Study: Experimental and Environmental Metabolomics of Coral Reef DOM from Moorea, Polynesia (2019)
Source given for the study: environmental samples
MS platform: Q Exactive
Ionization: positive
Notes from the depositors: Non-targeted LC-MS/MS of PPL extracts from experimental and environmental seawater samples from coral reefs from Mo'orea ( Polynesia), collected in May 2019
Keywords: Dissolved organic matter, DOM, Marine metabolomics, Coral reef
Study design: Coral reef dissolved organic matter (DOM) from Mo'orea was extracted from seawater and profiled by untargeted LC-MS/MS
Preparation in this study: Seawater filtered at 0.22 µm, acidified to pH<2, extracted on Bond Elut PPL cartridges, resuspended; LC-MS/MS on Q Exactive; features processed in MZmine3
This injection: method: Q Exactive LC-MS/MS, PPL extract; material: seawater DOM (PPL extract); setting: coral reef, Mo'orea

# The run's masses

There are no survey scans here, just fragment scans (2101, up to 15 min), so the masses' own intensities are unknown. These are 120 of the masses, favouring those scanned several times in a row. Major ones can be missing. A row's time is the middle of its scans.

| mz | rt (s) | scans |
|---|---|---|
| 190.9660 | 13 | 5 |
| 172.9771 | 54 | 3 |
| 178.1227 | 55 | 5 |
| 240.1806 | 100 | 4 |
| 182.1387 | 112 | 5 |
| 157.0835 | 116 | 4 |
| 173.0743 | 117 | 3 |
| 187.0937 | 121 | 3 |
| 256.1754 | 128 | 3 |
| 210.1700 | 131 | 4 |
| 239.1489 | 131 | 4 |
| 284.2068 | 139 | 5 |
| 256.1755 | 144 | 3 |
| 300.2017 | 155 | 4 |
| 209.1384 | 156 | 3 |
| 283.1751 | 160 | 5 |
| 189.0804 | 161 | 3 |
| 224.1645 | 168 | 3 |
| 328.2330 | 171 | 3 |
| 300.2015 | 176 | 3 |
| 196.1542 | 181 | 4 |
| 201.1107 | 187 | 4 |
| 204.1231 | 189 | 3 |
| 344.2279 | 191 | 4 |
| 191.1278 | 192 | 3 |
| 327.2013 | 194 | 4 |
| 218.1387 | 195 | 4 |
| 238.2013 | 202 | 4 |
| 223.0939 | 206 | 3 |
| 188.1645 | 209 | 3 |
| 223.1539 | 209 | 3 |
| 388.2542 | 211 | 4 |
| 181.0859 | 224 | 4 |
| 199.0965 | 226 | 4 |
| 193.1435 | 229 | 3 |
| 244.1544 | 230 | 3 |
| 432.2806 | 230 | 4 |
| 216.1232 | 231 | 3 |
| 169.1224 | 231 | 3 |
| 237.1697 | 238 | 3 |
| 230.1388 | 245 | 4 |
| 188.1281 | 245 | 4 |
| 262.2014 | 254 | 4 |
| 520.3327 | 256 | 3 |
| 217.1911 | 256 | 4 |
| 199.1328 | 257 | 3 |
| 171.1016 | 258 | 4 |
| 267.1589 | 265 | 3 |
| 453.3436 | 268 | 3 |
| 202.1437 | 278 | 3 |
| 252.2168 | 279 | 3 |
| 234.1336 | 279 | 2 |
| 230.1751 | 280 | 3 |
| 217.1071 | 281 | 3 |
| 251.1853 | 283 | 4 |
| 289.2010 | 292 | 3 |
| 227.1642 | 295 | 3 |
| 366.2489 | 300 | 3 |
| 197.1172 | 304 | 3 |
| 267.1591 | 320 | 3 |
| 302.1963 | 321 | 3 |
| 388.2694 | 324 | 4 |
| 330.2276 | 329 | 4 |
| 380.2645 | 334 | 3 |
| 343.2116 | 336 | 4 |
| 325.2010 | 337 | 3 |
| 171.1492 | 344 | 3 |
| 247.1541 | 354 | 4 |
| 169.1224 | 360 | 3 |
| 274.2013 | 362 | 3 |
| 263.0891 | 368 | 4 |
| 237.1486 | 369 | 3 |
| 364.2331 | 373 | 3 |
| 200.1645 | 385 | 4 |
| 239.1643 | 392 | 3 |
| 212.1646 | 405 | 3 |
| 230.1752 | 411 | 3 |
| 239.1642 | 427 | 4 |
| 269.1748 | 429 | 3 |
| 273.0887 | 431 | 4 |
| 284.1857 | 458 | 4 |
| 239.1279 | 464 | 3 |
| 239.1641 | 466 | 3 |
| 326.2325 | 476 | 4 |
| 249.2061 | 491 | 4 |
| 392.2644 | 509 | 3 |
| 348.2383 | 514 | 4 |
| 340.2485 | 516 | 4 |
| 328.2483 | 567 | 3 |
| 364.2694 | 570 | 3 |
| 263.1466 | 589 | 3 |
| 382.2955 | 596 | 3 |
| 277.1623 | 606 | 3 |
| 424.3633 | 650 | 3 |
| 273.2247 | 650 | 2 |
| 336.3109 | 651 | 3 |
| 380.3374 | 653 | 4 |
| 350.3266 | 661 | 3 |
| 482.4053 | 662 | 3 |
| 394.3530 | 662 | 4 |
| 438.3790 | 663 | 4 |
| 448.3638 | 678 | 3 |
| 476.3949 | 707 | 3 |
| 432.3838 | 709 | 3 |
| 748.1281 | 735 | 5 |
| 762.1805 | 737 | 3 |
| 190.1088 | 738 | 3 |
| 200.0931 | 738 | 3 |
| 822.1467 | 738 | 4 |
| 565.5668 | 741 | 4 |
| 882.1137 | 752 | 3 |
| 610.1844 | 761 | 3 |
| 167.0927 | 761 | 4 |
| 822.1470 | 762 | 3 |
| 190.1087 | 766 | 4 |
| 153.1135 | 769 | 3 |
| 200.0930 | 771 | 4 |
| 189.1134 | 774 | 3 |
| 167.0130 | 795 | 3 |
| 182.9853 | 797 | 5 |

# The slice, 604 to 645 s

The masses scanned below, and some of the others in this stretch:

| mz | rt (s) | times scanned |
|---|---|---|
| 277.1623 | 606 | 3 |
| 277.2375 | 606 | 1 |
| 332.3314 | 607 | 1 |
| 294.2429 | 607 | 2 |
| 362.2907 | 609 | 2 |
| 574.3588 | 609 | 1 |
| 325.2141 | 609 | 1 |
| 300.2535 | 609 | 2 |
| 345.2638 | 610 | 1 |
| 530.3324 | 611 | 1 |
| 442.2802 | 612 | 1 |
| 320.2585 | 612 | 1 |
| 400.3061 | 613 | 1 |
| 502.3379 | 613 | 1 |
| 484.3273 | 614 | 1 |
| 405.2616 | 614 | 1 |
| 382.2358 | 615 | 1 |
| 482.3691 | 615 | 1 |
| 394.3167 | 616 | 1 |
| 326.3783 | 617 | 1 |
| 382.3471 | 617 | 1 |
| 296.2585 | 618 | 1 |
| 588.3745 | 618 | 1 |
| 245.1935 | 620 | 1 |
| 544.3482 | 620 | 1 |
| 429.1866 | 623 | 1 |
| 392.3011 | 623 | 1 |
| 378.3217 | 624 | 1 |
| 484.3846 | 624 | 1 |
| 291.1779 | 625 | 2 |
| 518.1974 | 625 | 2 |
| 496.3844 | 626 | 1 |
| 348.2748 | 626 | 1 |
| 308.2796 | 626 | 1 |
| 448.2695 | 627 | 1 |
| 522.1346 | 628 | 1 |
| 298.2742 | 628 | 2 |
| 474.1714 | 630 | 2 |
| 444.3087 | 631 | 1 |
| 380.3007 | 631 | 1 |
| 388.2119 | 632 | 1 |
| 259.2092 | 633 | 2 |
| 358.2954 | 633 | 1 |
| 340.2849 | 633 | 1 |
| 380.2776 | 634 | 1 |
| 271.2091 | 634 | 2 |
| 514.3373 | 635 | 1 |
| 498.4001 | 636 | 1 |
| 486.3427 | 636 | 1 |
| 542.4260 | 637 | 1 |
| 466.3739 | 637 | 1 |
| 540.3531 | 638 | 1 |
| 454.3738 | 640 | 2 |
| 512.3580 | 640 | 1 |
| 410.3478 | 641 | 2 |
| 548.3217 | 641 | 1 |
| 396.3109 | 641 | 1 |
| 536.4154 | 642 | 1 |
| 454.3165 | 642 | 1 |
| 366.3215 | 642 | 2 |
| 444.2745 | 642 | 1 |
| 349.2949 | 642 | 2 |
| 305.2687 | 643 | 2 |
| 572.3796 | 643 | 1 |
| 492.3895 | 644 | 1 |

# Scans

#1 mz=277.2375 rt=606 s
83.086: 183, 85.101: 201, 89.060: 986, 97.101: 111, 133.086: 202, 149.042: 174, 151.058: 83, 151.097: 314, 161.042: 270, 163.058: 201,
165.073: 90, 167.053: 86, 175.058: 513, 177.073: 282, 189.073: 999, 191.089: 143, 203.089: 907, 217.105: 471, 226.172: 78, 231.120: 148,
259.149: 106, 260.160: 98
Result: Ion C15H33O4+, likely [M+H]+ of C15H32O4; structure open.

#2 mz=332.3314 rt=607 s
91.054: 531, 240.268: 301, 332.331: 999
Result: [M]+ of C23H42N; a weak lead is Benzyl-dimethyl-tetradecylammonium, CCCCCCCCCCCCCC[N+](C)(C)Cc1ccccc1 or something close to it. (p = 0.65). Likely class: Benzene and substituted derivatives.
Annotated peaks: m/z 91.054 C7H7+; m/z 240.268 C16H34N+ (loss of C7H8); m/z 332.331 precursor
Chance of each structure for C23H42N [M]+: 0.32 Benzyl-dimethyl-tetradecylammonium, CCCCCCCCCCCCCC[N+](C)(C)Cc1ccccc1; 0.68 none of these

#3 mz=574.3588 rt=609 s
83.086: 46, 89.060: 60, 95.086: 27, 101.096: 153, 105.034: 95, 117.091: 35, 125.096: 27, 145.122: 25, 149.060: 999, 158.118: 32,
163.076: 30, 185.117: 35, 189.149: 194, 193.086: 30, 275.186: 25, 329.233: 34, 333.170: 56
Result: Ion C29H52NO10+, likely [M+NH4]+ of C29H48O10; structure open. (p = 0.98). Likely class: Benzene and substituted derivatives.
Annotated peaks: m/z 83.086 C6H11+; m/z 89.060 C4H9O2+; m/z 101.096 C6H13O+; m/z 105.034 C7H5O+; m/z 149.060 C9H9O2+; m/z 189.149 C10H21O3+

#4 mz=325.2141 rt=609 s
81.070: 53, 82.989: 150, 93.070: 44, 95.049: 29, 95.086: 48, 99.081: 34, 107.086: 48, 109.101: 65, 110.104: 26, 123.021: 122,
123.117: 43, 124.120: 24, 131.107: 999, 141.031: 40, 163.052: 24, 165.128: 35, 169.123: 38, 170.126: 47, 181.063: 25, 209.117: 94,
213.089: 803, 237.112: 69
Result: Tentative composition C15H34O5P+. (p = 0.78).
Annotated peaks: m/z 81.070 C6H9+; m/z 82.989 H4O3P+; m/z 93.070 C7H9+; m/z 95.086 C7H11+; m/z 107.086 C8H11+; m/z 109.101 C8H13+; m/z 123.021 C3H8O3P+; m/z 123.117 C9H15+; m/z 131.107 C7H15O2+; m/z 141.031 C3H10O4P+; m/z 213.089 C7H18O5P+

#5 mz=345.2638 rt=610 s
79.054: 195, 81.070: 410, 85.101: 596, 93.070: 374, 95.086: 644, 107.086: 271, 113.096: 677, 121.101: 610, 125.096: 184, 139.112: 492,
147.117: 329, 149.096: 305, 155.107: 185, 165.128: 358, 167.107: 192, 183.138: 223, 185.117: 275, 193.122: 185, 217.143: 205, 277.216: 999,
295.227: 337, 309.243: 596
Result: A weak lead: FA 18:1;O3 methyl ester, C19H36O5, [M+H]+. (p = 0.54).
Annotated peaks: m/z 79.054 C6H7+; m/z 81.070 C6H9+; m/z 85.101 C6H13+; m/z 93.070 C7H9+; m/z 95.086 C7H11+; m/z 107.086 C8H11+; m/z 113.096 C7H13O+; m/z 125.096 C8H13O+; m/z 139.112 C9H15O+; m/z 147.117 C11H15+; m/z 149.096 C10H13O+; m/z 155.107 C9H15O2+; m/z 165.128 C11H17O+; m/z 167.107 C10H15O2+; m/z 183.138 C11H19O2+; m/z 185.117 C10H17O3+; m/z 217.143 C11H21O4+; m/z 277.216 C18H29O2+; m/z 295.227 C18H31O3+; m/z 309.243 C19H33O3+ (loss of 2 H2O)

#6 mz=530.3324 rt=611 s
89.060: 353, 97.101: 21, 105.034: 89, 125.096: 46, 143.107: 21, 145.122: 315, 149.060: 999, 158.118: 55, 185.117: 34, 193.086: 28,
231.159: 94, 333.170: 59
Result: Tentative composition C27H48NO9+. This scan alone may not settle the call. (p = 0.79).
Annotated peaks: m/z 89.060 C4H9O2+; m/z 105.034 C7H5O+; m/z 125.096 C8H13O+; m/z 145.122 C8H17O2+; m/z 149.060 C9H9O2+; m/z 158.118 C8H16NO2+; m/z 231.159 C12H23O4+

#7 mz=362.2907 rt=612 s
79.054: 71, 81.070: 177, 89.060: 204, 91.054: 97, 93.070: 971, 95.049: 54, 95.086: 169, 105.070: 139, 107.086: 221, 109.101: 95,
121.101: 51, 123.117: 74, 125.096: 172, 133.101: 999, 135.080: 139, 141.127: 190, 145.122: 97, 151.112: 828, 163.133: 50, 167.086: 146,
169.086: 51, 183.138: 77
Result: Tentative formulas, best first: C19H40NO5+ 0.66. Under C19H40NO5+: fragment formulas: 183.138 C11H19O2+, 169.086 C9H13O3+, 163.133 C8H19O3+, 151.112 C10H15O+, 145.122 C8H17O2+, 141.127 C9H17O+, 135.080 C9H11O+, 133.101 C10H13+, 125.096 C8H13O+, 123.117 C9H15+, 109.101 C8H13+, 107.086 C8H11+, 105.070 C8H9+, 95.086 C7H11+, 95.049 C6H7O+, 93.070 C7H9+, 91.054 C7H7+, 81.070 C6H9+, 79.054 C6H7+. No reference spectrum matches.

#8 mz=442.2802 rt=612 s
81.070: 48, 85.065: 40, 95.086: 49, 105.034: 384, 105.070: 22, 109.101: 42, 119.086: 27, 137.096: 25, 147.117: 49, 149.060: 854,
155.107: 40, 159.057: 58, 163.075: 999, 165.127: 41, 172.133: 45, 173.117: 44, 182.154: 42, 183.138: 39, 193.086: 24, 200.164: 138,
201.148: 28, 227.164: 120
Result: Tentative composition C23H40NO7+. (p = 0.84).
Annotated peaks: m/z 81.070 C6H9+; m/z 95.086 C7H11+; m/z 105.034 C7H5O+; m/z 109.101 C8H13+; m/z 147.117 C11H15+; m/z 149.060 C9H9O2+; m/z 163.075 C10H11O2+; m/z 165.127 C11H17O+; m/z 172.133 C9H18NO2+; m/z 173.117 C9H17O3+; m/z 182.154 C11H20NO+; m/z 200.164 C11H22NO2+; m/z 227.164 C13H23O3+

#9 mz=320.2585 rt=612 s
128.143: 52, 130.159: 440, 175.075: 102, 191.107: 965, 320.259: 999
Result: Tentative composition C20H34NO2+. This scan alone may not settle the call. (p = 0.70).
Annotated peaks: m/z 128.143 C8H18N+; m/z 130.159 C8H20N+; m/z 175.075 C11H11O2+; m/z 191.107 C12H15O2+; m/z 320.259 precursor

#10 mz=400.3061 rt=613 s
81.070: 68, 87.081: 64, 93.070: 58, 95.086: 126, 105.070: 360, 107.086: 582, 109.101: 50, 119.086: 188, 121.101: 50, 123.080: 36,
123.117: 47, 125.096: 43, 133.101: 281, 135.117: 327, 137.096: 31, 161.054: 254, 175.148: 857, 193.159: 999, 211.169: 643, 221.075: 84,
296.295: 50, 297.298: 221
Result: Tentative composition C22H42NO5+. (p = 0.72).
Annotated peaks: m/z 81.070 C6H9+; m/z 87.081 C5H11O+; m/z 93.070 C7H9+; m/z 95.086 C7H11+; m/z 105.070 C8H9+; m/z 107.086 C8H11+; m/z 109.101 C8H13+; m/z 119.086 C9H11+; m/z 123.117 C9H15+; m/z 125.096 C8H13O+; m/z 133.101 C10H13+; m/z 135.117 C10H15+; m/z 175.148 C13H19+; m/z 193.159 C13H21O+; m/z 211.169 C13H23O2+; m/z 296.295 C19H38NO+

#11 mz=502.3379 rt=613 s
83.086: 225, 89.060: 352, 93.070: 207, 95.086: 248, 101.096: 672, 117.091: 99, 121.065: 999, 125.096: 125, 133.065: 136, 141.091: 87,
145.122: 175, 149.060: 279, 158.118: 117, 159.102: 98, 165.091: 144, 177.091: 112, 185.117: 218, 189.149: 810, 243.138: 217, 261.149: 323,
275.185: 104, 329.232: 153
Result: Ion C26H48NO8+, likely [M+NH4]+ of C26H44O8; structure open. (p = 0.86).
Annotated peaks: m/z 83.086 C6H11+; m/z 89.060 C4H9O2+; m/z 93.070 C7H9+; m/z 95.086 C7H11+; m/z 101.096 C6H13O+; m/z 117.091 C6H13O2+; m/z 121.065 C8H9O+; m/z 125.096 C8H13O+; m/z 133.065 C9H9O+; m/z 141.091 C8H13O2+; m/z 145.122 C8H17O2+; m/z 149.060 C9H9O2+; m/z 158.118 C8H16NO2+; m/z 159.102 C8H15O3+; m/z 165.091 C10H13O2+; m/z 177.091 C11H13O2+; m/z 185.117 C10H17O3+; m/z 189.149 C10H21O3+; m/z 243.138 C16H19O2+; m/z 261.149 C16H21O3+; m/z 275.185 C14H27O5+; m/z 329.232 C18H33O5+

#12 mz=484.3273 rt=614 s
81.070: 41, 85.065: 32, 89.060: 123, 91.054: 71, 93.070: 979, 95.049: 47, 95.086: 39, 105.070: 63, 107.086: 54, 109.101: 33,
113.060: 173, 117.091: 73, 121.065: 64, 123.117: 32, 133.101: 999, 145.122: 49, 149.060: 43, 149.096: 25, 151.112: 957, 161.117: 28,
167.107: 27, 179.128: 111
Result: Ion C26H46NO7+, likely [M+NH4]+ of C26H42O7; structure open. (p = 0.83).
Annotated peaks: m/z 81.070 C6H9+; m/z 91.054 C7H7+; m/z 93.070 C7H9+; m/z 95.049 C6H7O+; m/z 105.070 C8H9+; m/z 107.086 C8H11+; m/z 113.060 C6H9O2+; m/z 117.091 C6H13O2+; m/z 121.065 C8H9O+; m/z 133.101 C10H13+; m/z 145.122 C8H17O2+; m/z 149.060 C9H9O2+; m/z 151.112 C10H15O+; m/z 179.128 C8H19O4+

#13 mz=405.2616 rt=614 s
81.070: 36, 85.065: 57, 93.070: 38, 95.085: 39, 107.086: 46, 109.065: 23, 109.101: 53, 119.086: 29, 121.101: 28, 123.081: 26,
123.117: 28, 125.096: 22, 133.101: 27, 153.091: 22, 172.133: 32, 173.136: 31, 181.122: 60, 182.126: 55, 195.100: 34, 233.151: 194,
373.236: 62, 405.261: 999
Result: Ion C22H38NaO5+, likely [M+Na]+ of C22H38O5; structure open. (p = 0.99).
Annotated peaks: m/z 81.070 C6H9+; m/z 85.065 C5H9O+; m/z 93.070 C7H9+; m/z 95.085 C7H11+; m/z 107.086 C8H11+; m/z 109.065 C7H9O+; m/z 109.101 C8H13+; m/z 119.086 C9H11+; m/z 123.081 C8H11O+; m/z 123.117 C9H15+; m/z 125.096 C8H13O+; m/z 133.101 C10H13+; m/z 153.091 C9H13O2+; m/z 181.122 C11H17O2+; m/z 195.100 C9H16NaO3+; m/z 233.151 C13H22NaO2+; m/z 373.236 C21H34NaO4+ (loss of CH4O); m/z 405.261 precursor

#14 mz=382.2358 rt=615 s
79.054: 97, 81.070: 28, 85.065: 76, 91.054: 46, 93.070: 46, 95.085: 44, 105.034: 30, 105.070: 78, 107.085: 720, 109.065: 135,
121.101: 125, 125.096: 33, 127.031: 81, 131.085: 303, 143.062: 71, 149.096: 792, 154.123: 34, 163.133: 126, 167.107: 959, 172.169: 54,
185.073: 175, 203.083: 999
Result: Small ions: 172.169 C10H22NO+, 163.133 C8H19O3+, 149.096 C10H13O+, 131.085 C10H11+, 109.065 C7H9O+, 107.085 C8H11+, 105.070 C8H9+, 85.065 C5H9O+, 79.054 C6H7+. No formula scored well. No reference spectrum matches.

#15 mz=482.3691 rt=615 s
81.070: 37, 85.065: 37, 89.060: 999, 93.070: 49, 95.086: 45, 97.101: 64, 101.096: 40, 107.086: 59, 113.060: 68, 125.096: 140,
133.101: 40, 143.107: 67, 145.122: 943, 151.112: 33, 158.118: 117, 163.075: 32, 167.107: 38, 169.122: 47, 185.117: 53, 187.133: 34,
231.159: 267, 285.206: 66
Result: Ion C24H52NO8+, likely [M+NH4]+ of C24H48O8; structure open. (p = 0.82).
Annotated peaks: m/z 89.060 C4H9O2+; m/z 93.070 C7H9+; m/z 95.086 C7H11+; m/z 97.101 C7H13+; m/z 107.086 C8H11+; m/z 113.060 C6H9O2+; m/z 125.096 C8H13O+; m/z 133.101 C10H13+; m/z 143.107 C8H15O2+; m/z 145.122 C8H17O2+; m/z 158.118 C8H16NO2+; m/z 169.122 C10H17O2+; m/z 185.117 C10H17O3+; m/z 231.159 C12H23O4+

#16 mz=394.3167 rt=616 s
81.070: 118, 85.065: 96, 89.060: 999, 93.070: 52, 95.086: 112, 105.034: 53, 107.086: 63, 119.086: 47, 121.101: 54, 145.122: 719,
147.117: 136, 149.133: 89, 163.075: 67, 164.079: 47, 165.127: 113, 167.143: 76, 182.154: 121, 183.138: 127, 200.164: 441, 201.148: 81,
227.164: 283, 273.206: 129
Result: Tentative composition C20H44NO6+. This ion alone may not settle the call. (p = 0.51).
Annotated peaks: m/z 81.070 C6H9+; m/z 85.065 C5H9O+; m/z 89.060 C4H9O2+; m/z 93.070 C7H9+; m/z 95.086 C7H11+; m/z 105.034 C7H5O+; m/z 107.086 C8H11+; m/z 119.086 C9H11+; m/z 145.122 C8H17O2+; m/z 147.117 C11H15+; m/z 149.133 C11H17+; m/z 163.075 C10H11O2+; m/z 165.127 C11H17O+; m/z 167.143 C11H19O+; m/z 182.154 C11H20NO+; m/z 183.138 C11H19O2+; m/z 200.164 C11H22NO2+; m/z 201.148 C11H21O3+

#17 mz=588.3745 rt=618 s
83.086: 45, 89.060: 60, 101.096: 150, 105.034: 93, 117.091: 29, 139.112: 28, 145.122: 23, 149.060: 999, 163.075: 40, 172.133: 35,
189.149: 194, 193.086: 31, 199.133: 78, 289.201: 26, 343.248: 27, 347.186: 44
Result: Ion C30H54NO10+, likely [M+NH4]+ of C30H50O10; structure open. (p = 0.96).
Annotated peaks: m/z 83.086 C6H11+; m/z 89.060 C4H9O2+; m/z 101.096 C6H13O+; m/z 105.034 C7H5O+; m/z 149.060 C9H9O2+; m/z 163.075 C10H11O2+; m/z 189.149 C10H21O3+; m/z 199.133 C11H19O3+

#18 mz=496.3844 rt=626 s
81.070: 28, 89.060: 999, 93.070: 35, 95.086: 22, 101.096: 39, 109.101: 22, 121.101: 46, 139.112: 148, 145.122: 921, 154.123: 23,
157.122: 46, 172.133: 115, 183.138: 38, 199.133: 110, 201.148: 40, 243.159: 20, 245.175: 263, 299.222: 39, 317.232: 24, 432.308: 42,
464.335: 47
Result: Tentative composition C25H54NO8+. This ion alone may not settle the call. (p = 0.66).
Annotated peaks: m/z 89.060 C4H9O2+; m/z 139.112 C9H15O+; m/z 145.122 C8H17O2+; m/z 157.122 C9H17O2+; m/z 172.133 C9H18NO2+; m/z 199.133 C11H19O3+; m/z 201.148 C11H21O3+; m/z 245.175 C13H25O4+

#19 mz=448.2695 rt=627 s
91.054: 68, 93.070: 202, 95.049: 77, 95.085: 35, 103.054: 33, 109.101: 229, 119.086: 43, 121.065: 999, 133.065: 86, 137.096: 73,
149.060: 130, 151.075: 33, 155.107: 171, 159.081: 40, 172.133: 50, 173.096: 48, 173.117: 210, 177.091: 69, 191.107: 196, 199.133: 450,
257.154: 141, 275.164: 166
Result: The ion is C25H38NO6+. (p = 0.99).
Annotated peaks: m/z 91.054 C7H7+; m/z 93.070 C7H9+; m/z 95.049 C6H7O+; m/z 109.101 C8H13+; m/z 119.086 C9H11+; m/z 121.065 C8H9O+; m/z 133.065 C9H9O+; m/z 137.096 C9H13O+; m/z 149.060 C9H9O2+; m/z 155.107 C9H15O2+; m/z 172.133 C9H18NO2+; m/z 173.096 C12H13O+; m/z 173.117 C9H17O3+; m/z 177.091 C11H13O2+; m/z 191.107 C12H15O2+; m/z 199.133 C11H19O3+; m/z 257.154 C17H21O2+; m/z 275.164 C17H23O3+

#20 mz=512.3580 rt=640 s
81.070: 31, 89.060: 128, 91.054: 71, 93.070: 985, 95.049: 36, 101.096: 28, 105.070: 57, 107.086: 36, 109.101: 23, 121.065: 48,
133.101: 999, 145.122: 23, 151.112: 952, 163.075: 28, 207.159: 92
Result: Tentative composition C28H50NO7+. (p = 0.84).
Annotated peaks: m/z 91.054 C7H7+; m/z 93.070 C7H9+; m/z 105.070 C8H9+; m/z 121.065 C8H9O+; m/z 133.101 C10H13+; m/z 151.112 C10H15O+; m/z 207.159 C10H23O4+

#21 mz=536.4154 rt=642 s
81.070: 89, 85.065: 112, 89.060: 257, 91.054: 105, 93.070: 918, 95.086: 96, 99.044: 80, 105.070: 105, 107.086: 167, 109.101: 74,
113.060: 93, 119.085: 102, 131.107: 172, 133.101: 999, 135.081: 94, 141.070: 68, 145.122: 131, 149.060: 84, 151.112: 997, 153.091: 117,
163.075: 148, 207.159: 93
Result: Tentative composition C28H58NO8+. This ion alone may not settle the call. (p = 0.54).
Annotated peaks: m/z 81.070 C6H9+; m/z 85.065 C5H9O+; m/z 91.054 C7H7+; m/z 93.070 C7H9+; m/z 95.086 C7H11+; m/z 99.044 C5H7O2+; m/z 105.070 C8H9+; m/z 107.086 C8H11+; m/z 109.101 C8H13+; m/z 113.060 C6H9O2+; m/z 119.085 C9H11+; m/z 131.107 C7H15O2+; m/z 133.101 C10H13+; m/z 135.081 C9H11O+; m/z 141.070 C11H9+; m/z 145.122 C8H17O2+; m/z 149.060 C9H9O2+; m/z 151.112 C10H15O+; m/z 153.091 C9H13O2+; m/z 163.075 C10H11O2+; m/z 207.159 C10H23O4+

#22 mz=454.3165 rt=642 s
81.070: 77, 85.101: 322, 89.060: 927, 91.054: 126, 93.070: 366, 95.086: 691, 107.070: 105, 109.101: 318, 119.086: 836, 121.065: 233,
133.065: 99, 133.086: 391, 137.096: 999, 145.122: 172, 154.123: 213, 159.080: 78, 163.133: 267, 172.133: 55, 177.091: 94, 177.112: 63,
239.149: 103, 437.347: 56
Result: Tentative composition C25H44NO6+. (p = 0.82).
Annotated peaks: m/z 81.070 C6H9+; m/z 85.101 C6H13+; m/z 91.054 C7H7+; m/z 93.070 C7H9+; m/z 95.086 C7H11+; m/z 107.070 C4H11O3+; m/z 109.101 C8H13+; m/z 119.086 C9H11+; m/z 121.065 C8H9O+; m/z 133.065 C9H9O+; m/z 137.096 C9H13O+; m/z 145.122 C8H17O2+; m/z 154.123 C9H16NO+; m/z 159.080 C11H11O+; m/z 163.133 C8H19O3+; m/z 172.133 C9H18NO2+; m/z 177.091 C11H13O2+; m/z 239.149 C10H23O6+

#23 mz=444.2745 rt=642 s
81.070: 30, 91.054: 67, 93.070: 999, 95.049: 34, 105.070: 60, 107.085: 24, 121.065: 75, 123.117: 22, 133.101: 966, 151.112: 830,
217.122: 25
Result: The ion is C26H38NO5+. (p = 0.99).
Annotated peaks: m/z 91.054 C7H7+; m/z 93.070 C7H9+; m/z 105.070 C8H9+; m/z 121.065 C8H9O+; m/z 133.101 C10H13+; m/z 151.112 C10H15O+

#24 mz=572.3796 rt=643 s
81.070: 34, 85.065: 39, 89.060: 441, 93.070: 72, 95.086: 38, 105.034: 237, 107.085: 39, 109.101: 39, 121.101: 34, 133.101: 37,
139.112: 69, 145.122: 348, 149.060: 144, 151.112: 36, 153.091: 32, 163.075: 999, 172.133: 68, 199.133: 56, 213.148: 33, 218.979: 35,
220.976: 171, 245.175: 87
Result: Tentative composition C30H54NO9+. This spectrum alone may not be enough to confirm it. (p = 0.51).
Annotated peaks: m/z 89.060 C4H9O2+; m/z 93.070 C7H9+; m/z 105.034 C7H5O+; m/z 139.112 C9H15O+; m/z 145.122 C8H17O2+; m/z 149.060 C9H9O2+; m/z 163.075 C10H11O2+; m/z 172.133 C9H18NO2+; m/z 199.133 C11H19O3+; m/z 245.175 C13H25O4+

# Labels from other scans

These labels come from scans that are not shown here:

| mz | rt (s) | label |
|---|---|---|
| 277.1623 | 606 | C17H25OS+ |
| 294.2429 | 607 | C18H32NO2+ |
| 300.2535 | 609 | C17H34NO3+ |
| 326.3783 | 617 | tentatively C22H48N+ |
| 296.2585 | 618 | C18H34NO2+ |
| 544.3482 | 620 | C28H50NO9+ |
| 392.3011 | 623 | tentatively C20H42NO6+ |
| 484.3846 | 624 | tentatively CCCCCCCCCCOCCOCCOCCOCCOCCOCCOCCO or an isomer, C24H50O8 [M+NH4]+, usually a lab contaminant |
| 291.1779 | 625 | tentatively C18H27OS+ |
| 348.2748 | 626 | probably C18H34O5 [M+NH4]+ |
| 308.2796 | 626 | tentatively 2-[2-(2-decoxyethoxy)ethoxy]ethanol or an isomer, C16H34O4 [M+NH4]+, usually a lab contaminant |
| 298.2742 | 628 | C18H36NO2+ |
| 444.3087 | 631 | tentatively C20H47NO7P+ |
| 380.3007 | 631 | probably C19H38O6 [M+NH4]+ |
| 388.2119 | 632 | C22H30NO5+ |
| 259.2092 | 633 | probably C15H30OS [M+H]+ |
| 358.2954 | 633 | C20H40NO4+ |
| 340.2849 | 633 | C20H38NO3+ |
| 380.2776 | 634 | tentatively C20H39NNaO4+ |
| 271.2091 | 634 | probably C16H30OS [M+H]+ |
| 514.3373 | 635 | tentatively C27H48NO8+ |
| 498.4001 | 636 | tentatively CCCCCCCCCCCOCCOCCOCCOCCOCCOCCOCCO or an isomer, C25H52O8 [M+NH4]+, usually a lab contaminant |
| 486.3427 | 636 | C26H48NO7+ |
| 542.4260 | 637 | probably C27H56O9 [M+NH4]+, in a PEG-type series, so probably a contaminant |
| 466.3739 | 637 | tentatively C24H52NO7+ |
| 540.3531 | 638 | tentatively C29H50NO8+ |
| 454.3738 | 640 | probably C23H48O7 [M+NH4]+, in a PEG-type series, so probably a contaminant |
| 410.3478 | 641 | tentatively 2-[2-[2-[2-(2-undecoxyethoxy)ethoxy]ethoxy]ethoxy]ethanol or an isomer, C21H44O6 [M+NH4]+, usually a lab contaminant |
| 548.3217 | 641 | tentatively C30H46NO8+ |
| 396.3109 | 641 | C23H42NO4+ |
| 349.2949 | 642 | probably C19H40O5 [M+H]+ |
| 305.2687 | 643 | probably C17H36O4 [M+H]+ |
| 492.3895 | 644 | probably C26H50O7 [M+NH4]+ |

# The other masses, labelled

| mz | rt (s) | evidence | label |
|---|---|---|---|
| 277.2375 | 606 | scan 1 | probably C15H32O4 [M+H]+ |
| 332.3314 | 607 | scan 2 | tentatively Benzyl-dimethyl-tetradecylammonium or an isomer, C23H42N [M]+, usually a lab contaminant |
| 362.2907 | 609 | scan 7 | unlabelled |
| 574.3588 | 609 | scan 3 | probably C29H48O10 [M+NH4]+ |
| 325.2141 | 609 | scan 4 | tentatively C15H34O5P+ |
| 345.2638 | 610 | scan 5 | tentatively FA 18:1;O3 methyl ester, C19H36O5 [M+H]+ |
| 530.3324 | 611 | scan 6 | tentatively C27H48NO9+ |
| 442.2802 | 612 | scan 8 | tentatively C23H40NO7+ |
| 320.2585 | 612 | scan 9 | tentatively C20H34NO2+ |
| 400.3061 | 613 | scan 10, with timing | probably [M+NH4]+ of the molecule that gives 405.2616 (C22H38O5) |
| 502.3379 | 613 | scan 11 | probably C26H44O8 [M+NH4]+ |
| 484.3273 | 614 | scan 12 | probably C26H42O7 [M+NH4]+ |
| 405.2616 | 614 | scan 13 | probably C22H38O5 [M+Na]+ |
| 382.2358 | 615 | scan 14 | unlabelled |
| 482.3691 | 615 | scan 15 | probably C24H48O8 [M+NH4]+ |
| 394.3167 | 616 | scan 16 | tentatively C20H44NO6+ |
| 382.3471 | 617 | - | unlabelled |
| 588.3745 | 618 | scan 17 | probably C30H50O10 [M+NH4]+ |
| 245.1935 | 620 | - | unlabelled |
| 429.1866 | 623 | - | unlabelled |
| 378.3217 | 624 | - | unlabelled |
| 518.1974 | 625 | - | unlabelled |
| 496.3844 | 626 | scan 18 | tentatively C25H54NO8+ |
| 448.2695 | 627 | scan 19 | C25H38NO6+ |
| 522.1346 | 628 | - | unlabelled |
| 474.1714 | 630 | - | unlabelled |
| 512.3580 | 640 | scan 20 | tentatively C28H50NO7+ |
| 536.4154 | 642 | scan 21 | tentatively C28H58NO8+ |
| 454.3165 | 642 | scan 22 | tentatively C25H44NO6+ |
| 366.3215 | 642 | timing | probably [M+NH4]+ of the molecule that gives 349.2949 (C19H40O5) |
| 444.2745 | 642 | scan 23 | C26H38NO5+ |
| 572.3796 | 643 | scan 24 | tentatively C30H54NO9+ |

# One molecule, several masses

- At 614 s, 2 masses probably come from one molecule, C22H38O5: 405.2616 [M+Na]+ and 400.3061 [M+NH4]+.
- At 642 s, 2 masses probably come from one molecule, C19H40O5: 349.2949 [M+H]+ and 366.3215 [M+NH4]+.